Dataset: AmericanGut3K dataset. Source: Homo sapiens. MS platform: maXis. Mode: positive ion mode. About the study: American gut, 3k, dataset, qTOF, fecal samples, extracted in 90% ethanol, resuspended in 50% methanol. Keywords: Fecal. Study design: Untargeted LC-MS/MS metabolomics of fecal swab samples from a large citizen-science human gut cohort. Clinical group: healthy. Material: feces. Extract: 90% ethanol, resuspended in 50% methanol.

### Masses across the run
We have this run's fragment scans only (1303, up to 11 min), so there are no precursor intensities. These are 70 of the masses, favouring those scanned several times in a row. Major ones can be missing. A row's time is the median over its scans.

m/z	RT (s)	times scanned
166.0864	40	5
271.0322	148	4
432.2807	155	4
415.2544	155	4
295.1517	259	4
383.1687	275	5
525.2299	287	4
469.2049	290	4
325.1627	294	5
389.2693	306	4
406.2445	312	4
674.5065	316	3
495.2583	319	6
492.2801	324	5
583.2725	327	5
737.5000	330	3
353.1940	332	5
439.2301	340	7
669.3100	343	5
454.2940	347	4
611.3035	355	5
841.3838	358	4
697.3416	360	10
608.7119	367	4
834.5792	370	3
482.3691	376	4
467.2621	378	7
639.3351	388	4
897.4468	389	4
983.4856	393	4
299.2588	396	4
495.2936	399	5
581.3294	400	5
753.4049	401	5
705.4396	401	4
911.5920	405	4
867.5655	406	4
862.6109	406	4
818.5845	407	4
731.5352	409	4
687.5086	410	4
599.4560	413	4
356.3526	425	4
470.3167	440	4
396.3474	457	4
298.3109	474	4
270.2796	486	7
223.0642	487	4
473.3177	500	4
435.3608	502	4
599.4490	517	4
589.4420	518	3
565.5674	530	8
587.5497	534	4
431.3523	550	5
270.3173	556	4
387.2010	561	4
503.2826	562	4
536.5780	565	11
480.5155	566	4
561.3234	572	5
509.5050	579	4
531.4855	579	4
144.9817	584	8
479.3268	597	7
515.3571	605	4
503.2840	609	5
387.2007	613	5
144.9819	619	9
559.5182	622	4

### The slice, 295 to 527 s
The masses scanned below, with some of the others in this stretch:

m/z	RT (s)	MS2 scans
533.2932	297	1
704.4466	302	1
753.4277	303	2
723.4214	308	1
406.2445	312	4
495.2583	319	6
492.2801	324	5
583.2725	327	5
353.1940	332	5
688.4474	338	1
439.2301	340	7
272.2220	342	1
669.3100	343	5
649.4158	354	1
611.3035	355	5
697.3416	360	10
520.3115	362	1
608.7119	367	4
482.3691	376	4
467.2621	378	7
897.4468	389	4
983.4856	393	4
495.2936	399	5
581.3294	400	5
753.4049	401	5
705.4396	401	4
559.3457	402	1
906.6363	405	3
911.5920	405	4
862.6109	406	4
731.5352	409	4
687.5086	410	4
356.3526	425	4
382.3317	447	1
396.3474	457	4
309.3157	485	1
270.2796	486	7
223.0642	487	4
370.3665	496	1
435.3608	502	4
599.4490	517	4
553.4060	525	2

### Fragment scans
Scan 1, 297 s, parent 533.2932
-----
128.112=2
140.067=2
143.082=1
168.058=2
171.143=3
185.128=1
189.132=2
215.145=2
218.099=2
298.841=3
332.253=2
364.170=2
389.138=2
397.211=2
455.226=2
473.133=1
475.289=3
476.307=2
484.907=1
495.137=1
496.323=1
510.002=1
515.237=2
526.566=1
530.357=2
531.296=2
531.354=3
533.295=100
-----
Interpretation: Tentative composition C24H46NaO11+. This scan alone may not settle the call.

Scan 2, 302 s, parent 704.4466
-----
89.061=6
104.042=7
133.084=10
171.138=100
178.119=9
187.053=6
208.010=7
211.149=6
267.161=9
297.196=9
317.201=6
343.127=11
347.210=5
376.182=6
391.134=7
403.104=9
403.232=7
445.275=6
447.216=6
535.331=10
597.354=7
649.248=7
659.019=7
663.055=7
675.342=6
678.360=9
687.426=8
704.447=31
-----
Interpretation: Ion C32H66NO15+, likely [M+NH4]+ of C32H62O15; structure open. This scan alone may not settle the call.
Candidates for C32H62O15 [M+NH4]+, with the chance of each:
CCCCCCCC(=O)OCCOCCOCCOCCOCCOCCOCCOCCOCCOCCOCCOCC(=O)O: 0.36
CCCCC(CC)C(=O)OCCOCCOCCOCCOCCOCCOCCOCCOCCOCCOCCOCC(=O)O: 0.14
other: 0.50

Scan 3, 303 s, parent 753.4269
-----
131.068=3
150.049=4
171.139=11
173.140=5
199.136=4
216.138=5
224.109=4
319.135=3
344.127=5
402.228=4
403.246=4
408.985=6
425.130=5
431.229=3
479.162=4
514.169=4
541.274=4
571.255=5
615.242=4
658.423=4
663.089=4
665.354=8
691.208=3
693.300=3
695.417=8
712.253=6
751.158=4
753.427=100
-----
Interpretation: Tentative composition C34H66NaO16+. Another ion of the same compound would help confirm this.

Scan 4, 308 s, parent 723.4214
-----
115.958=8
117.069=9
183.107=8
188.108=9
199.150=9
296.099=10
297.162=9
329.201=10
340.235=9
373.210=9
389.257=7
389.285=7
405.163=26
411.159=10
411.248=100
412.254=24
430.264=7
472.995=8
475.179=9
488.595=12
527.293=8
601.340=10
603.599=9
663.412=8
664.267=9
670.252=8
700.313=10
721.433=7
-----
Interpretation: Small ions: 117.069 C9H9+.

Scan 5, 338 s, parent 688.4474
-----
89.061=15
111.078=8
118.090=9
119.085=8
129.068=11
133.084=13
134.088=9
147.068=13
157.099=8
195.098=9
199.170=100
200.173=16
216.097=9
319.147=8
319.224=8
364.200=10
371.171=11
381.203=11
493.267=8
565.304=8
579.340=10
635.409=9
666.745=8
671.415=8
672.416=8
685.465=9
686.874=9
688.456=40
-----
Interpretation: Tentative composition C32H66NO14+. This scan alone may not settle the call.

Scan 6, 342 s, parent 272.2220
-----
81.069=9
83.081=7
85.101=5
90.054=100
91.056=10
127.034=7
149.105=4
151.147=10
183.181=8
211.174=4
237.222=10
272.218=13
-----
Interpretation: Ion C15H30NO3+, likely [M+H]+ of C15H29NO3; structure open. Likely class: Carboxylic acids and derivatives. This scan alone may not settle the call.
Candidates for C15H29NO3 [M+H]+, with the chance of each:
N-Dodecanoyl-N-methylglycine, CCCCCCCCCCCC(=O)N(C)CC(=O)O: 0.17
2-(dodecanoylamino)propanoic acid, CCCCCCCCCCCC(=O)NC(C)C(=O)O: 0.03
other: 0.80

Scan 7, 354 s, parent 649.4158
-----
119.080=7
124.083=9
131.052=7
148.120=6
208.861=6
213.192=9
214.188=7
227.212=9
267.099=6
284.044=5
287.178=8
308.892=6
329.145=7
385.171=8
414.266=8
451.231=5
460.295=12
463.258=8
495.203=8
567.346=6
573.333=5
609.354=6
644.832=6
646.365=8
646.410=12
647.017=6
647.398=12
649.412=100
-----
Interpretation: Tentative composition C31H62NaO12+. Another ion of the same compound would help confirm this.

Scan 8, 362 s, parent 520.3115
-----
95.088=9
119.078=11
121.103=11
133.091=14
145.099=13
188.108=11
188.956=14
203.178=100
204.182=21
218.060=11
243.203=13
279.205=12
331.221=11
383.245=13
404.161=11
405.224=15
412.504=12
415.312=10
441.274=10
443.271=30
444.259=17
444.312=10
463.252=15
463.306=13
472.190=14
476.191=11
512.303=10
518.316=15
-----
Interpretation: Peaks explained: 463.252 C22H39O10+, 444.259 C22H38NO8+, 405.224 C23H33O6+, 218.060 C15H8NO+, 203.178 C15H23+. Tentative composition C25H46NO10+.

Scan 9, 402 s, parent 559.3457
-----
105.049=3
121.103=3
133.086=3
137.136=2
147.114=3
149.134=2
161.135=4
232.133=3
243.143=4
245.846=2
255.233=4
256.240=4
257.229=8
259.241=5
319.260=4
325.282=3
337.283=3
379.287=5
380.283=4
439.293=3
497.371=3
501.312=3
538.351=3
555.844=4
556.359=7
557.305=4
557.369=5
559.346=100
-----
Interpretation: The ion is C27H52NaO10+. Another ion of the same compound would help confirm this.

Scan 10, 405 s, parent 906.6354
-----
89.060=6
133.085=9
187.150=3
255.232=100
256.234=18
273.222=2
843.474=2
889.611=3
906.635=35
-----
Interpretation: Fragments: 255.232 C16H31O2+, 133.085 C6H13O3+. Likely CCCCCCCCCCCCCC(=O)OCCOCCOCCOCCOCCOCCOCCOCCOCCOCCOCCOCCOCCOCCOCCO or a close isomer (C44H88O17, [M+NH4]+). Likely class: Fatty Acyls.

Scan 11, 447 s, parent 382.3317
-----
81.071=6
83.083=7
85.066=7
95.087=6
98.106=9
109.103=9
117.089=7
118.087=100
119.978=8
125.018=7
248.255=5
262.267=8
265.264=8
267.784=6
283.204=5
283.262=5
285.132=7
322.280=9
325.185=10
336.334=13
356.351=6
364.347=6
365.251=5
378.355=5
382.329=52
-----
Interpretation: Fragment formulas: 283.262 C18H35O2+, 118.087 C5H12NO2+, 85.066 C5H9O+, 81.071 C6H9+. Tentatively the lipid FA 18:1 amide of valine (C23H43NO3, [M+H]+).

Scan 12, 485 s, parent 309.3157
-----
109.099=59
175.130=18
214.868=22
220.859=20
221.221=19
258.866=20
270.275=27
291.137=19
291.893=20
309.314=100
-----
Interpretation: Tentative composition C21H41O+. This scan alone may not settle the call. Some main peaks are unassigned, so the spectrum may be mixed.

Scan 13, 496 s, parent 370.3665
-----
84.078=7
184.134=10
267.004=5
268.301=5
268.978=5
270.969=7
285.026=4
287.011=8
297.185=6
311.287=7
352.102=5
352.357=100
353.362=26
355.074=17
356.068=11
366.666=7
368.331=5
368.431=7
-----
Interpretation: Mass differences fit H2O to 352.357. The ion is C23H48NO2+. This scan alone may not settle the call.

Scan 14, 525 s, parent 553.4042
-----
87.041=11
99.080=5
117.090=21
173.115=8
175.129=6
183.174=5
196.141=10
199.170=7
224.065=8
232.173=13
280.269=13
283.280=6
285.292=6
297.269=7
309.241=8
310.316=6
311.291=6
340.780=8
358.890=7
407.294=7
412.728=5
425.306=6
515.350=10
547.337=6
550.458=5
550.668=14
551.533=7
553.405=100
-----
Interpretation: Tentative composition C30H58NaO7+. Another ion of the same compound would help confirm this.

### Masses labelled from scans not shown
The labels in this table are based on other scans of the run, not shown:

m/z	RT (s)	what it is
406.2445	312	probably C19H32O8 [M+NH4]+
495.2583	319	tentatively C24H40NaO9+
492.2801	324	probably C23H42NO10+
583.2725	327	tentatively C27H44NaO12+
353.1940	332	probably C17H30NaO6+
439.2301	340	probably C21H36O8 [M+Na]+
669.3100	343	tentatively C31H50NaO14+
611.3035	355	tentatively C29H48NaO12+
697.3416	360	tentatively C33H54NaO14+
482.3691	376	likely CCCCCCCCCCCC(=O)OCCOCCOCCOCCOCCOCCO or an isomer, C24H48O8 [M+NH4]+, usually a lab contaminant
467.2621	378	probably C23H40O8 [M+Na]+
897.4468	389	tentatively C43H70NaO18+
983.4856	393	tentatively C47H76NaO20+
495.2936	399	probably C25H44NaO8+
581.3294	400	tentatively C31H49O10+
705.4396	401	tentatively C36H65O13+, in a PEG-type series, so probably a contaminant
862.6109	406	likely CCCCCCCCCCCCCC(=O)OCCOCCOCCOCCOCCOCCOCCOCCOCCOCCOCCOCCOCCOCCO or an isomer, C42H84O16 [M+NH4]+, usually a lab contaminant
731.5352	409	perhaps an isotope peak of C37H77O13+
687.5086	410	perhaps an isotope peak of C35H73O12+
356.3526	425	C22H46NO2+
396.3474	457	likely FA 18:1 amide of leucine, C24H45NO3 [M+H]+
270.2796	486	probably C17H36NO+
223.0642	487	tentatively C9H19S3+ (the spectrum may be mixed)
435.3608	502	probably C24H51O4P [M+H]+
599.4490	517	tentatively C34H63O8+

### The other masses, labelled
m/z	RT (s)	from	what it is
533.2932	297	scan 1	tentatively C24H46NaO11+
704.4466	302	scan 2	probably C32H62O15 [M+NH4]+
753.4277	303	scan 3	tentatively C34H66NaO16+
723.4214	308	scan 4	not assigned
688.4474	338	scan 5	tentatively C32H66NO14+
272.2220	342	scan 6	probably C15H29NO3 [M+H]+
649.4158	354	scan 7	tentatively C31H62NaO12+
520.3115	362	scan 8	tentatively C25H46NO10+
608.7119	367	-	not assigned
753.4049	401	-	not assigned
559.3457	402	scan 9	probably C27H52NaO10+
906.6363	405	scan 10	likely CCCCCCCCCCCCCC(=O)OCCOCCOCCOCCOCCOCCOCCOCCOCCOCCOCCOCCOCCOCCOCCO or an isomer, C44H88O17 [M+NH4]+, usually a lab contaminant
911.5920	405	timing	probably [M+Na]+ of the molecule that gives 906.6363 (C44H88O17), usually a lab contaminant
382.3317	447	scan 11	tentatively FA 18:1 amide of valine, C23H43NO3 [M+H]+
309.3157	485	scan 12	tentatively C21H41O+ (the spectrum may be mixed)
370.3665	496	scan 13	probably C23H48NO2+
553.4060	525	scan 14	tentatively C30H58NaO7+

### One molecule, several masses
- At 405 s, 2 masses probably come from one molecule, likely CCCCCCCCCCCCCC(=O)OCCOCCOCCOCCOCCOCCOCCOCCOCCOCCOCCOCCOCCOCCOCCO or an isomer (C44H88O17), usually a lab contaminant: 906.6363 [M+NH4]+ and 911.5920 [M+Na]+.